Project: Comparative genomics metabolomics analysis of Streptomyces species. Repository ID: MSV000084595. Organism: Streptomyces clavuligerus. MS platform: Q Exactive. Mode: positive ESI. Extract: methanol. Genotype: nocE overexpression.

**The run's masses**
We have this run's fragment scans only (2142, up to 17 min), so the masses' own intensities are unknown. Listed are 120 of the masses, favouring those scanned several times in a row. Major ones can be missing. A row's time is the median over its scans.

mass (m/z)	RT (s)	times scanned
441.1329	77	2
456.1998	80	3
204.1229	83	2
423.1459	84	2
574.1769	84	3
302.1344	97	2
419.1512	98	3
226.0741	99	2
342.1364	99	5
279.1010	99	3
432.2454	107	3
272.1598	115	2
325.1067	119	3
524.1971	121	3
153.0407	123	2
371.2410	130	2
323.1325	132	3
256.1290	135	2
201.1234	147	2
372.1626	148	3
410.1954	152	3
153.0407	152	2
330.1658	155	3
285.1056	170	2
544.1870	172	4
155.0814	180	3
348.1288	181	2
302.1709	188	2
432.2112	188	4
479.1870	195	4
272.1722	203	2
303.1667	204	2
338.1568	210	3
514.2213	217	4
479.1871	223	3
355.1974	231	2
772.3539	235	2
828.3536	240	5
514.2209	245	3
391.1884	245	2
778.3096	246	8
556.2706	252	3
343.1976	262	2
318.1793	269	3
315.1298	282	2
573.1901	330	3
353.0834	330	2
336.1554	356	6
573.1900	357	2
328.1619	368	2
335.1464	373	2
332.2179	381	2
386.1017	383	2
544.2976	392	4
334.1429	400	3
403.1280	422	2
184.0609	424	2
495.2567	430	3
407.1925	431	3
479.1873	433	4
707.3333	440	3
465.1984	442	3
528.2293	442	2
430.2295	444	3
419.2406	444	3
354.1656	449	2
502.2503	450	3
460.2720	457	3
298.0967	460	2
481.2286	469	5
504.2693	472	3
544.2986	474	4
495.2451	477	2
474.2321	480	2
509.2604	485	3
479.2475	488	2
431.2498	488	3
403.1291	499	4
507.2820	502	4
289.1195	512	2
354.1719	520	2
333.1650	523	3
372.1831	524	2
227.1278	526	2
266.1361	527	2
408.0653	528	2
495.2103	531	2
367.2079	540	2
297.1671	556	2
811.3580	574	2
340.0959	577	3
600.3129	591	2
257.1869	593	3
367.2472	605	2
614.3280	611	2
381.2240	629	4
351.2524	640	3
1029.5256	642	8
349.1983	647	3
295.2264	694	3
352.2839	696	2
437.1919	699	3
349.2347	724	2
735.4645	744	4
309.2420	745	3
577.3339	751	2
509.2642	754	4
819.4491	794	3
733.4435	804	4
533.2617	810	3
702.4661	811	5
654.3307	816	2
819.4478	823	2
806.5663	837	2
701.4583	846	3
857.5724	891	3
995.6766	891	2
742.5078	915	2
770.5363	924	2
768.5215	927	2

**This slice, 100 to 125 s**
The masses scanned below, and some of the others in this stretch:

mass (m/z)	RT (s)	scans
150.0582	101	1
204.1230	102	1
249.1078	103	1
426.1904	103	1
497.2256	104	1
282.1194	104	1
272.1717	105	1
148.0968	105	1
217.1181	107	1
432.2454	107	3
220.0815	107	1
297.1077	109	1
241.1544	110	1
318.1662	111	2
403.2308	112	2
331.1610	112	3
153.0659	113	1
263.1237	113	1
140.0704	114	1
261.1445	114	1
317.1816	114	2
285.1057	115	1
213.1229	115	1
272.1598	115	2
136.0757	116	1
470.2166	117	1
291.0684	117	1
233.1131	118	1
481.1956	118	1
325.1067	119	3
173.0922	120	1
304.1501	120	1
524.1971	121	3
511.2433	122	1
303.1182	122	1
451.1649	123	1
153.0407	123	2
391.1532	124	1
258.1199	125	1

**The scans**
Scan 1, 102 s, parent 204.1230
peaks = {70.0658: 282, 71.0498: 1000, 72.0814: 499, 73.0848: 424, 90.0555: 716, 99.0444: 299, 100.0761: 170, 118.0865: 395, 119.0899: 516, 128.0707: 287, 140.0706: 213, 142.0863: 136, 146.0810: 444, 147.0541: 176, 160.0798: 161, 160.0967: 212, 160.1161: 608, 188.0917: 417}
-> Ion formula probably C9H18NO4+.
Fragment ions:
70.0658 C4H8N+ (loss of C5H10O4)
71.0498 C4H7O+ (loss of C5H11NO3)
72.0814 C4H10N+ (loss of C5H8O4)
90.0555 C3H8NO2+ (loss of C6H10O2)
99.0444 C5H7O2+ (loss of C4H11NO2)
100.0761 C5H10NO+ (loss of C4H8O3)
118.0865 C5H12NO2+ (loss of C4H6O2)
128.0707 C6H10NO2+ (loss of C3H8O2)
140.0706 C7H10NO2+
142.0863 C7H12NO2+ (loss of C2H6O2)
146.0810 C6H12NO3+ (loss of C3H6O)
160.0967 C7H14NO3+ (loss of C2H4O)
188.0917 C8H14NO4+ (loss of CH4)

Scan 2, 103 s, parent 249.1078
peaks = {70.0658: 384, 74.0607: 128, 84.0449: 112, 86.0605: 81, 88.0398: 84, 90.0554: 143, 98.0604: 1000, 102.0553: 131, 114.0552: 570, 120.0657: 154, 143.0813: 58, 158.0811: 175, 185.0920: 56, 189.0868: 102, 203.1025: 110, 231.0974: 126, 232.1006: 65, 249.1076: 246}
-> Ion C9H17N2O6+, likely [M+H]+ of C9H16N2O6; structure open. Class: Carboxylic acids and derivatives.
Fragment ions:
70.0658 C4H8N+ (loss of C5H9NO6)
74.0607 C3H8NO+ (loss of C6H9NO5)
84.0449 C4H6NO+ (loss of C5H11NO5)
86.0605 C4H8NO+ (loss of C5H9NO5)
88.0398 C3H6NO2+ (loss of C6H11NO4)
90.0554 C3H8NO2+ (loss of C6H9NO4)
98.0604 C5H8NO+ (loss of C4H9NO5)
102.0553 C4H8NO2+ (loss of C5H9NO4)
114.0552 C5H8NO2+ (loss of C4H9NO4)
120.0657 C4H10NO3+ (loss of C5H7NO3)
143.0813 C6H11N2O2+ (loss of C3H6O4)
158.0811 C7H12NO3+ (loss of C2H5NO3)
185.0920 C8H13N2O3+ (loss of CH2O2 + H2O)
189.0868 C7H13N2O4+ (loss of C2H4O2)
203.1025 C8H15N2O4+ (loss of CH2O2)
231.0974 C9H15N2O5+ (loss of H2O)
249.1076 C9H17N2O6+ precursor

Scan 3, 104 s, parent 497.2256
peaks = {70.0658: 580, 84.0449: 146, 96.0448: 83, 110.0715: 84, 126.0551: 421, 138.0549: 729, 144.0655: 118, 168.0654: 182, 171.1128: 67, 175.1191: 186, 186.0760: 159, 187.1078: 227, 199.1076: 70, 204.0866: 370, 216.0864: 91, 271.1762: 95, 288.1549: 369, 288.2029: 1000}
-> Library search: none. No formula scored well. Low-mass fragments fit 171.1128 C8H15N2O2+, 168.0654 C8H10NO3+, 144.0655 C6H10NO3+, 138.0549 C7H8NO2+, 126.0551 C6H8NO2+, 110.0715 C5H8N3+, 96.0448 C5H6NO+, 84.0449 C4H6NO+, 70.0658 C4H8N+.

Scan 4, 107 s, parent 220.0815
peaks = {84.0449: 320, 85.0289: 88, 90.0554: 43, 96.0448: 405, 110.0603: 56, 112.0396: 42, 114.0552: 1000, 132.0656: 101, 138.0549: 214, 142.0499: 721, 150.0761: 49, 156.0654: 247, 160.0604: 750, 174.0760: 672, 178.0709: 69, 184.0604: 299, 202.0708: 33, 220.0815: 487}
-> Ion C8H14NO6+, likely [M+H]+ of C8H13NO6; structure open. Class: Carboxylic acids and derivatives.
Fragment ions:
84.0449 C4H6NO+ (loss of C4H8O5)
85.0289 C4H5O2+ (loss of C4H9NO4)
90.0554 C3H8NO2+ (loss of C5H6O4)
96.0448 C5H6NO+ (loss of C3H8O5)
110.0603 C6H8NO+ (loss of C2H6O5)
112.0396 C5H6NO2+ (loss of C3H8O4)
114.0552 C5H8NO2+ (loss of C3H6O4)
132.0656 C5H10NO3+ (loss of C3H4O3)
138.0549 C7H8NO2+
142.0499 C6H8NO3+ (loss of C2H6O3)
150.0761 C5H12NO4+ (loss of C3H2O2)
156.0654 C7H10NO3+ (loss of CH2O2 + H2O)
160.0604 C6H10NO4+ (loss of C2H4O2)
174.0760 C7H12NO4+ (loss of CH2O2)
178.0709 C6H12NO5+ (loss of C2H2O)
184.0604 C8H10NO4+ (loss of 2 H2O)
220.0815 C8H14NO6+ precursor
Possible structures for C8H13NO6 [M+H]+ (probability):
2-(2-carboxyethylamino)pentanedioic acid, O=C(O)CCNC(CCC(=O)O)C(=O)O, p=18%
2-(1-carboxyethylamino)pentanedioic acid, CC(NC(CCC(=O)O)C(=O)O)C(=O)O, p=7%
CC(=O)NC1C(=O)OC(CO)C(O)C1O, p=3%
not listed, p=72%

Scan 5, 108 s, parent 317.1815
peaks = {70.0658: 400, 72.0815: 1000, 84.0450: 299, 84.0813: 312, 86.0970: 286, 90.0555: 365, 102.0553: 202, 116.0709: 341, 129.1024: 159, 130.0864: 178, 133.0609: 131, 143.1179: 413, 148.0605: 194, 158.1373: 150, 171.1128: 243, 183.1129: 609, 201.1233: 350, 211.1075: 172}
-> Ion C13H25N4O5+, likely [M+H]+ of C13H24N4O5; structure open.
Fragment ions:
70.0658 C4H8N+
72.0815 C4H10N+
84.0450 C4H6NO+
84.0813 C5H10N+
86.0970 C5H12N+
90.0555 C3H8NO2+
102.0553 C4H8NO2+
116.0709 C5H10NO2+
129.1024 C6H13N2O+ (loss of C7H12N2O4)
130.0864 C6H12NO2+ (loss of C7H13N3O3)
133.0609 C4H9N2O3+ (loss of C9H16N2O2)
143.1179 C7H15N2O+ (loss of C6H10N2O4)
148.0605 C5H10NO4+ (loss of C8H15N3O)
171.1128 C8H15N2O2+ (loss of C5H10N2O3)
183.1129 C9H15N2O2+ (loss of C4H10N2O3)
201.1233 C9H17N2O3+ (loss of C4H8N2O2)
211.1075 C10H15N2O3+ (loss of C3H10N2O2)

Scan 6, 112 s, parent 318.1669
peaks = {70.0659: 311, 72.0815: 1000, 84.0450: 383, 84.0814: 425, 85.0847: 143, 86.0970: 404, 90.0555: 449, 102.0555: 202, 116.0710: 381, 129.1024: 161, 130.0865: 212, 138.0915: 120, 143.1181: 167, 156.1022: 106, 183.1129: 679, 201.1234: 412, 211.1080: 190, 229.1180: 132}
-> Ion C13H24N3O6+, likely [M+H]+ of C13H23N3O6; structure open.
Fragment ions:
70.0659 C4H8N+
72.0815 C4H10N+
84.0450 C4H6NO+
84.0814 C5H10N+
86.0970 C5H12N+
90.0555 C3H8NO2+
102.0555 C4H8NO2+
116.0710 C5H10NO2+
129.1024 C6H13N2O+ (loss of C7H11NO5)
130.0865 C6H12NO2+ (loss of C7H12N2O4)
138.0915 C8H12NO+ (loss of C5H12N2O5)
143.1181 C7H15N2O+ (loss of C6H9NO5)
156.1022 C8H14NO2+ (loss of C5H10N2O4)
183.1129 C9H15N2O2+ (loss of C4H9NO4)
201.1234 C9H17N2O3+ (loss of C4H7NO3)
211.1080 C10H15N2O3+ (loss of C3H9NO3)
229.1180 C10H17N2O4+ (loss of C3H7NO2)

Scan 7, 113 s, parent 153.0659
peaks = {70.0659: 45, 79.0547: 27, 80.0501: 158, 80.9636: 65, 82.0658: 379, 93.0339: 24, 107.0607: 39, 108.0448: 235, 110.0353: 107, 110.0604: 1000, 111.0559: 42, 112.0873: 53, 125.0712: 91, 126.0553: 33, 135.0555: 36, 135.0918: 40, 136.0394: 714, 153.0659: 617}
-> Ion C7H9N2O2+, likely [M+H]+ of C7H8N2O2; structure open.
Fragment ions:
70.0659 C4H8N+ (loss of C3HNO2)
80.0501 C5H6N+ (loss of C2H3NO2)
82.0658 C5H8N+ (loss of C2HNO2)
108.0448 C6H6NO+ (loss of CH3NO)
110.0604 C6H8NO+ (loss of HNCO)
111.0559 C5H7N2O+ (loss of C2H2O)
125.0712 C6H9N2O+ (loss of CO)
136.0394 C7H6NO2+ (loss of NH3)
153.0659 C7H9N2O2+ precursor

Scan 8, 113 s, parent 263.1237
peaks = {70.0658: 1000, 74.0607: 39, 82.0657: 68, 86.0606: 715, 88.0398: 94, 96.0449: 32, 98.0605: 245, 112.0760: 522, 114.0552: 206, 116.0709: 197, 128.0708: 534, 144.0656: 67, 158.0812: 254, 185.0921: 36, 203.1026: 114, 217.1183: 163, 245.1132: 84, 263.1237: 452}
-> Ion C10H19N2O6+, likely [M+H]+ of C10H18N2O6; structure open. Class: Carboxylic acids and derivatives.
Fragment ions:
70.0658 C4H8N+ (loss of C6H11NO6)
82.0657 C5H8N+ (loss of C5H11NO6)
86.0606 C4H8NO+ (loss of C6H11NO5)
88.0398 C3H6NO2+ (loss of C7H13NO4)
98.0605 C5H8NO+ (loss of C5H11NO5)
112.0760 C6H10NO+ (loss of C4H9NO5)
114.0552 C5H8NO2+ (loss of C5H11NO4)
116.0709 C5H10NO2+ (loss of C5H9NO4)
128.0708 C6H10NO2+ (loss of C4H9NO4)
144.0656 C6H10NO3+ (loss of C4H9NO3)
158.0812 C7H12NO3+ (loss of C3H7NO3)
203.1026 C8H15N2O4+ (loss of C2H4O2)
217.1183 C9H17N2O4+ (loss of CH2O2)
245.1132 C10H17N2O5+ (loss of H2O)
263.1237 C10H19N2O6+ precursor

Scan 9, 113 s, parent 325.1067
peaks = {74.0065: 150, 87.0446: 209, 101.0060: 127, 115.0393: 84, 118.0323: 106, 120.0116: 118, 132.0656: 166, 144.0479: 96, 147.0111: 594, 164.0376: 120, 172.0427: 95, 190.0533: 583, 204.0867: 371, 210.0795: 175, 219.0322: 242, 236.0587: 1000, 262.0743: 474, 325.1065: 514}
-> Ion C11H21N2O7S+, likely [M+H]+ of C11H20N2O7S; structure open. Class: Carboxylic acids and derivatives.
Fragment ions:
74.0065 C2H4NS+
87.0446 C4H7O2+
101.0060 C4H5OS+
115.0393 C5H7O3+
118.0323 C4H8NOS+
120.0116 C3H6NO2S+
132.0656 C5H10NO3+ (loss of C6H11NO4S)
144.0479 C6H10NOS+ (loss of C5H11NO6)
147.0111 C5H7O3S+ (loss of C6H14N2O4)
164.0376 C5H10NO3S+ (loss of C6H11NO4)
172.0427 C7H10NO2S+ (loss of C4H11NO5)
190.0533 C7H12NO3S+ (loss of C4H9NO4)
204.0867 C8H14NO5+ (loss of C3H7NO2S)
210.0795 C7H16NO4S+ (loss of C4H5NO3)
219.0322 C8H11O5S+ (loss of C3H10N2O2)
236.0587 C8H14NO5S+ (loss of C3H7NO2)
262.0743 C10H16NO5S+ (loss of CH5NO2)
325.1065 C11H21N2O7S+ precursor

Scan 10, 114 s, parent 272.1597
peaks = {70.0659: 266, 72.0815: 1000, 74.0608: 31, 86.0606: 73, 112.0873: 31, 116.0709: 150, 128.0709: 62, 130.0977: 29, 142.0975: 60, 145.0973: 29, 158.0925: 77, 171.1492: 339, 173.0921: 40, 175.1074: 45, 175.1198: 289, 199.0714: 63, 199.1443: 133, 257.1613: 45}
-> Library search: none. No formula scored well. Low-mass fragments fit 171.1492 C9H19N2O+, 158.0925 C6H12N3O2+, 142.0975 C6H12N3O+, 128.0709 C6H10NO2+, 116.0709 C5H10NO2+, 86.0606 C4H8NO+.

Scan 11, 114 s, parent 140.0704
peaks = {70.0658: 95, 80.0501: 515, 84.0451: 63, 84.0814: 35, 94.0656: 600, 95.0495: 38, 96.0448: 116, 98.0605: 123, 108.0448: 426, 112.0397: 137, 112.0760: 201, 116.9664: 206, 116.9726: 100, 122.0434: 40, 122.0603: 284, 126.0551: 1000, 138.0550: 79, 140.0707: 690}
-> Ion C7H10NO2+, likely [M+H]+ of C7H9NO2; structure open.
Fragment ions:
70.0658 C4H8N+ (loss of C3H2O2)
80.0501 C5H6N+ (loss of C2H4O2)
84.0451 C4H6NO+ (loss of C3H4O)
94.0656 C6H8N+ (loss of CH2O2)
96.0448 C5H6NO+ (loss of C2H4O)
98.0605 C5H8NO+ (loss of C2H2O)
108.0448 C6H6NO+ (loss of CH4O)
112.0397 C5H6NO2+ (loss of C2H4)
112.0760 C6H10NO+ (loss of CO)
122.0603 C7H8NO+ (loss of H2O)
126.0551 C6H8NO2+ (loss of CH2)
140.0707 C7H10NO2+ precursor

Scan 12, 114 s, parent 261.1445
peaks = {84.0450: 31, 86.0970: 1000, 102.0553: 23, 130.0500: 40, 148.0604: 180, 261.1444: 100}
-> Composition C11H21N2O5+; not identified further. Class: Carboxylic acids and derivatives.
Fragment ions:
86.0970 C5H12N+ (loss of C6H9NO5)
148.0604 C5H10NO4+ (loss of C6H11NO)
261.1444 C11H21N2O5+ precursor

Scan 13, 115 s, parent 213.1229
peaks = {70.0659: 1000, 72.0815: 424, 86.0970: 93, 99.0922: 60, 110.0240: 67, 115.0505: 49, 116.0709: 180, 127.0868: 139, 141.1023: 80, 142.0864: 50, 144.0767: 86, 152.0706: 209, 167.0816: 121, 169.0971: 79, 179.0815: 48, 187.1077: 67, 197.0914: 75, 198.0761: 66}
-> Ion C10H17N2O3+, likely [M+H]+ of C10H16N2O3; structure open. Class: Carboxylic acids and derivatives.
Fragment ions:
70.0659 C4H8N+ (loss of C6H9NO3)
72.0815 C4H10N+ (loss of C6H7NO3)
86.0970 C5H12N+ (loss of C5H5NO3)
99.0922 C5H11N2+ (loss of C5H6O3)
110.0240 C5H4NO2+ (loss of C5H13NO)
115.0505 C4H7N2O2+ (loss of C6H10O)
116.0709 C5H10NO2+ (loss of C5H7NO)
127.0868 C6H11N2O+ (loss of C4H6O2)
141.1023 C7H13N2O+ (loss of C3H4O2)
142.0864 C7H12NO2+ (loss of C3H5NO)
152.0706 C8H10NO2+ (loss of C2H7NO)
167.0816 C8H11N2O2+ (loss of C2H6O)
169.0971 C8H13N2O2+ (loss of C2H4O)
179.0815 C9H11N2O2+
187.1077 C8H15N2O3+ (loss of C2H2)

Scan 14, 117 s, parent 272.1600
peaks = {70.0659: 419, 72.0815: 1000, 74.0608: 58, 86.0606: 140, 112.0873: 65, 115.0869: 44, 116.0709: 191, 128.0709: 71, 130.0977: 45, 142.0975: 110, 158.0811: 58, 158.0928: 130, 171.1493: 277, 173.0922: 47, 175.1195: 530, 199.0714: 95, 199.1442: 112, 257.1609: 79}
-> Ion formula probably C12H22N3O4+. This spectrum alone may not be enough to confirm it.
Fragment ions:
70.0659 C4H8N+
72.0815 C4H10N+
74.0608 C3H8NO+ (loss of C9H14N2O3)
86.0606 C4H8NO+ (loss of C8H14N2O3)
112.0873 C5H10N3+ (loss of C7H12O4)
115.0869 C5H11N2O+ (loss of C7H11NO3)
116.0709 C5H10NO2+ (loss of C7H12N2O2)
128.0709 C6H10NO2+ (loss of C6H12N2O2)
130.0977 C5H12N3O+ (loss of C7H10O3)
142.0975 C6H12N3O+ (loss of C6H10O3)
158.0811 C7H12NO3+ (loss of C5H10N2O)
158.0928 C6H12N3O2+ (loss of C6H10O2)
171.1493 C9H19N2O+ (loss of C3H3NO3)
173.0922 C7H13N2O3+ (loss of C5H9NO)
199.0714 C8H11N2O4+ (loss of C4H11N)
199.1442 C10H19N2O2+ (loss of C2H3NO2)

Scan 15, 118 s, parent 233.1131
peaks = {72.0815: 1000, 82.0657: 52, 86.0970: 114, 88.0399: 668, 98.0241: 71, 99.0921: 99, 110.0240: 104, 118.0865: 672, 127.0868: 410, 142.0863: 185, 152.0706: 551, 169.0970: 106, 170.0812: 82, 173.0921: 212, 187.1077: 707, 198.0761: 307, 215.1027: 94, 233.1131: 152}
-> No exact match. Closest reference: aspartylleucine, CC(C)CC(NC(=O)C(N)CC(=O)O)C(=O)O ([M+H]+ 247.1288), shifted by -14.0157 (-CH2). That gives C9H16N2O5 ([M+H]+). Likely change: one CH2 fewer (demethylated form or lower homolog). The formula is firmer than the structure.
Fragment ions:
72.0815 C4H10N+ (loss of C5H7NO5)
86.0970 C5H12N+ (loss of C4H5NO5)
88.0399 C3H6NO2+ (loss of C6H11NO3)
98.0241 C4H4NO2+ (loss of C5H13NO3)
99.0921 C5H11N2+ (loss of C4H6O5)
110.0240 C5H4NO2+
118.0865 C5H12NO2+ (loss of C4H5NO3)
127.0868 C6H11N2O+ (loss of C3H6O4)
142.0863 C7H12NO2+ (loss of C2H5NO3)
152.0706 C8H10NO2+
169.0970 C8H13N2O2+ (loss of CH2O2 + H2O)
170.0812 C8H12NO3+ (loss of CH5NO2)
173.0921 C7H13N2O3+ (loss of C2H4O2)
187.1077 C8H15N2O3+ (loss of CH2O2)
198.0761 C9H12NO4+ (loss of H2O + NH3)
215.1027 C9H15N2O4+ (loss of H2O)
233.1131 C9H17N2O5+ precursor

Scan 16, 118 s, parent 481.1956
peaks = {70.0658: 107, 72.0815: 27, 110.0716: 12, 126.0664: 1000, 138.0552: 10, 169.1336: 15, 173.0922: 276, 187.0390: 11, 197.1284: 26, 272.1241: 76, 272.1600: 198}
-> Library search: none. No formula scored well. Low-mass fragments fit 173.0922 C7H13N2O3+, 126.0664 C5H8N3O+.

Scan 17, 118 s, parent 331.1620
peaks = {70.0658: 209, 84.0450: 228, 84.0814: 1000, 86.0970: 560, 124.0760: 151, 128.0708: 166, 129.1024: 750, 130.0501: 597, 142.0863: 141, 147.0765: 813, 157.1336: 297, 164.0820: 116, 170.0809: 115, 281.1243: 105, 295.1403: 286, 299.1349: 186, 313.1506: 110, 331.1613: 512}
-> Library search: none. Ranked ion formulas (unconfirmed): C13H23N4O6+, score 0.37. Low-mass fragments fit 157.1336 C8H17N2O+, 147.0765 C5H11N2O3+, 142.0863 C7H12NO2+, 130.0501 C5H8NO3+, 129.1024 C6H13N2O+, 128.0708 C6H10NO2+, 124.0760 C7H10NO+, 86.0970 C5H12N+, 84.0814 C5H10N+, 84.0450 C4H6NO+, 70.0658 C4H8N+.

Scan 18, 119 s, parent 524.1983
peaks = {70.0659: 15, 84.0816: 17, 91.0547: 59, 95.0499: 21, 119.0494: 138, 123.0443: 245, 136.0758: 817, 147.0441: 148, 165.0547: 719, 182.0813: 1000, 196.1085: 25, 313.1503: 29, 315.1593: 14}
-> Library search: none. Ranked ion formulas (unconfirmed): C21H34NO14+, score 0.43. Low-mass fragments fit 136.0758 C8H10NO+, 123.0443 C7H7O2+, 91.0547 C7H7+.

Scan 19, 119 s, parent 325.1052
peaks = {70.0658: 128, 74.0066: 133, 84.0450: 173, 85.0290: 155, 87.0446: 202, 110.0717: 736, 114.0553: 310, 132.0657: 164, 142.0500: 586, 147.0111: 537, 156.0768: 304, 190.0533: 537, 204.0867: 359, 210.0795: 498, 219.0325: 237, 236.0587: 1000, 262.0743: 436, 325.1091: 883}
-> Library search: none. No formula scored well. Low-mass fragments fit 156.0768 C6H10N3O2+, 142.0500 C6H8NO3+, 132.0657 C5H10NO3+, 114.0553 C5H8NO2+, 110.0717 C5H8N3+, 87.0446 C4H7O2+, 85.0290 C4H5O2+, 84.0450 C4H6NO+.

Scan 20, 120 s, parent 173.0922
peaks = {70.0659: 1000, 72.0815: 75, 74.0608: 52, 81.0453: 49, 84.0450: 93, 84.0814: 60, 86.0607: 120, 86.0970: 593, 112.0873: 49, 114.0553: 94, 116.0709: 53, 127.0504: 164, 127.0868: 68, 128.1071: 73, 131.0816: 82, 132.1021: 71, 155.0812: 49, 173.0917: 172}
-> Ion C7H13N2O3+, likely [M+H]+ of C7H12N2O3; structure open. Class: Carboxylic acids and derivatives.
Fragment ions:
70.0659 C4H8N+ (loss of C3H5NO3)
72.0815 C4H10N+ (loss of C3H3NO3)
74.0608 C3H8NO+ (loss of C4H5NO2)
81.0453 C4H5N2+ (loss of C3H8O3)
84.0450 C4H6NO+ (loss of C3H7NO2)
84.0814 C5H10N+ (loss of C2H3NO3)
86.0607 C4H8NO+ (loss of C3H5NO2)
86.0970 C5H12N+ (loss of C2HNO3)
114.0553 C5H8NO2+ (loss of C2H5NO)
116.0709 C5H10NO2+ (loss of C2H3NO)
127.0504 C5H7N2O2+ (loss of C2H6O)
127.0868 C6H11N2O+ (loss of CH2O2)
131.0816 C5H11N2O2+ (loss of C2H2O)
155.0812 C7H11N2O2+ (loss of H2O)
173.0917 C7H13N2O3+ precursor
Possible structures for C7H12N2O3 [M+H]+ (probability):
Glycyl-L-proline, NCC(=O)N1CCCC1C(=O)O, p=14%
not listed, p=86%

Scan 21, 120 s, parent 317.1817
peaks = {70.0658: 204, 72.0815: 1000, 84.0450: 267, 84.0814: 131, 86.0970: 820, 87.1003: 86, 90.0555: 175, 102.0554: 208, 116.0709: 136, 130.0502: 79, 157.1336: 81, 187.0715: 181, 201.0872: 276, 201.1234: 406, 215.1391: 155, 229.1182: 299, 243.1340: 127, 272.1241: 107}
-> Ion C13H25N4O5+, likely [M+H]+ of C13H24N4O5; structure open. A better scan would help confirm this.
Fragment ions:
70.0658 C4H8N+
72.0815 C4H10N+
84.0450 C4H6NO+
84.0814 C5H10N+
86.0970 C5H12N+
90.0555 C3H8NO2+
102.0554 C4H8NO2+
116.0709 C5H10NO2+
130.0502 C5H8NO3+ (loss of C8H17N3O2)
157.1336 C8H17N2O+ (loss of C5H8N2O4)
187.0715 C7H11N2O4+ (loss of C6H14N2O)
201.0872 C8H13N2O4+ (loss of C5H12N2O)
201.1234 C9H17N2O3+ (loss of C4H8N2O2)
215.1391 C10H19N2O3+ (loss of C3H6N2O2)
229.1182 C10H17N2O4+ (loss of C3H8N2O)
243.1340 C11H19N2O4+ (loss of C2H6N2O)
272.1241 C11H18N3O5+ (loss of C2H7N)
Possible structures for C13H24N4O5 [M+H]+ (probability):
Leu-Gly-Gln, CC(C)CC(N)C(=O)NCC(=O)NC(CCC(N)=O)C(=O)O, p=11%
Ile-Gly-Gln, CCC(C)C(N)C(=O)NCC(=O)NC(CCC(N)=O)C(=O)O, p=6%
Leu-Gln-Gly, CC(C)CC(N)C(=O)NC(CCC(N)=O)C(=O)NCC(=O)O, p=4%
Gly-Ile-Gln, CCC(C)C(NC(=O)CN)C(=O)NC(CCC(N)=O)C(=O)O, p=3%
not listed, p=76%

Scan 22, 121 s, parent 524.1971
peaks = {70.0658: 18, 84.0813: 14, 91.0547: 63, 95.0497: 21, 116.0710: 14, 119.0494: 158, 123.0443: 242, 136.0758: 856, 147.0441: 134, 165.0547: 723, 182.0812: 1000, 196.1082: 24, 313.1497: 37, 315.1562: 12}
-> Precursor ion composition C21H34NO14+; no structure assigned.
Fragment ions:
91.0547 C7H7+
119.0494 C8H7O+
123.0443 C7H7O2+
147.0441 C9H7O2+
165.0547 C9H9O3+
182.0812 C9H12NO3+

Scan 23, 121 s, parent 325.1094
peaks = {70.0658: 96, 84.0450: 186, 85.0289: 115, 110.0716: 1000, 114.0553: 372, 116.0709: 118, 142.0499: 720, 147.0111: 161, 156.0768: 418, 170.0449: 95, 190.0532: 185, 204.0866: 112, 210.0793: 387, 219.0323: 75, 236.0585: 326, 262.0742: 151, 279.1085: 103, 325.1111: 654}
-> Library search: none. No formula scored well. Low-mass fragments fit 156.0768 C6H10N3O2+, 116.0709 C5H10NO2+, 114.0553 C5H8NO2+, 110.0716 C5H8N3+, 85.0289 C4H5O2+, 84.0450 C4H6NO+, 70.0658 C4H8N+.

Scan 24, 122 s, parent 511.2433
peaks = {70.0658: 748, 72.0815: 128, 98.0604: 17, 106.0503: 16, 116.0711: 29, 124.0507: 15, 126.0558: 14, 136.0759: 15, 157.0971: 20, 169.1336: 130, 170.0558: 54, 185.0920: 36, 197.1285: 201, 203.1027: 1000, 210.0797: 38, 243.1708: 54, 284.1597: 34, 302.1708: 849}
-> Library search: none. No formula scored well. Low-mass fragments fit 170.0558 C6H8N3O3+, 169.1336 C9H17N2O+, 72.0815 C4H10N+, 70.0658 C4H8N+.

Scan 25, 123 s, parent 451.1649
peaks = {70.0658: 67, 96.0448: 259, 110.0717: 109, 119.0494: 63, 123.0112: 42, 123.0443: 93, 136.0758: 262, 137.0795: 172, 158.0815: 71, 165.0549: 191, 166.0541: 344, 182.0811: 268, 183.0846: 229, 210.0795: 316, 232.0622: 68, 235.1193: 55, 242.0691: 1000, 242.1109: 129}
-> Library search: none. Ranked ion formulas (unconfirmed): C20H27N4O6S+, score 0.10. Low-mass fragments fit 158.0815 C7H12NO3+, 136.0758 C8H10NO+, 123.0443 C7H7O2+, 110.0717 C5H8N3+, 96.0448 C5H6NO+, 70.0658 C4H8N+.

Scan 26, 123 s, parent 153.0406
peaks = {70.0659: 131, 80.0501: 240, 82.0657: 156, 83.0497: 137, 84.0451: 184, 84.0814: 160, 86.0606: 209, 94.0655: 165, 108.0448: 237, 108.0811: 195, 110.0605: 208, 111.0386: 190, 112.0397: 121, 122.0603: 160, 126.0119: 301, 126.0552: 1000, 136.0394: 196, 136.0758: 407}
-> Ion formula probably C5H5N4O2+. A better scan would help confirm this. Much of the strong signal is not assigned to this ion.

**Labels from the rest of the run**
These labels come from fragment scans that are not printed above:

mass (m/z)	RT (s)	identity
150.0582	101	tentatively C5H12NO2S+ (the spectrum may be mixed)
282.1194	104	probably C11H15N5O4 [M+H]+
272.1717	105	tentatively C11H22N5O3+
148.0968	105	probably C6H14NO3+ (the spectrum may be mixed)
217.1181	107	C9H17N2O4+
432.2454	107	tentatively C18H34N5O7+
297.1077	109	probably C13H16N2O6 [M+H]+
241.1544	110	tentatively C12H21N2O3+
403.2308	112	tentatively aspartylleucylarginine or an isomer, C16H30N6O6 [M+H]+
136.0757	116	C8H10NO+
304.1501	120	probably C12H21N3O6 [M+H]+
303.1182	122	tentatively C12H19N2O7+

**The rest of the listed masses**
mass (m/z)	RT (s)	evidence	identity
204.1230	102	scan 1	tentatively C9H18NO4+
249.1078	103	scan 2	probably C9H16N2O6 [M+H]+
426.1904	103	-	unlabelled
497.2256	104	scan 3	unlabelled
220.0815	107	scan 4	probably C8H13NO6 [M+H]+
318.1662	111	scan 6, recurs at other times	probably C13H23N3O6 [M+H]+ (perhaps background, or a peak's tail)
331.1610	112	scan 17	unlabelled
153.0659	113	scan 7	probably C7H8N2O2 [M+H]+
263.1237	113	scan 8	probably C10H18N2O6 [M+H]+
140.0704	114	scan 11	probably C7H9NO2 [M+H]+
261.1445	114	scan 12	C11H21N2O5+
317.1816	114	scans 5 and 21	probably C13H24N4O5 [M+H]+
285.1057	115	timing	probably [M+Na]+ of the molecule that gives 263.1237 (C10H18N2O6)
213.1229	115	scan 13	probably C10H16N2O3 [M+H]+
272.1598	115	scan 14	tentatively C12H22N3O4+
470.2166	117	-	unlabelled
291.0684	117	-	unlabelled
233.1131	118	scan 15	probably C9H16N2O5 [M+H]+
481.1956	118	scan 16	unlabelled
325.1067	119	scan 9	probably C11H20N2O7S [M+H]+
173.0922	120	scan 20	probably C7H12N2O3 [M+H]+
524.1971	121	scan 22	C21H34NO14+
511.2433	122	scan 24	unlabelled
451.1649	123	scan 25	unlabelled
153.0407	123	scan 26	tentatively C5H5N4O2+ (the spectrum may be mixed)
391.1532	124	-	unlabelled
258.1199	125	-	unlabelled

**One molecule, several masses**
- At 113 s, 2 masses probably come from one molecule, C10H18N2O6: 263.1237 [M+H]+ and 285.1057 [M+Na]+.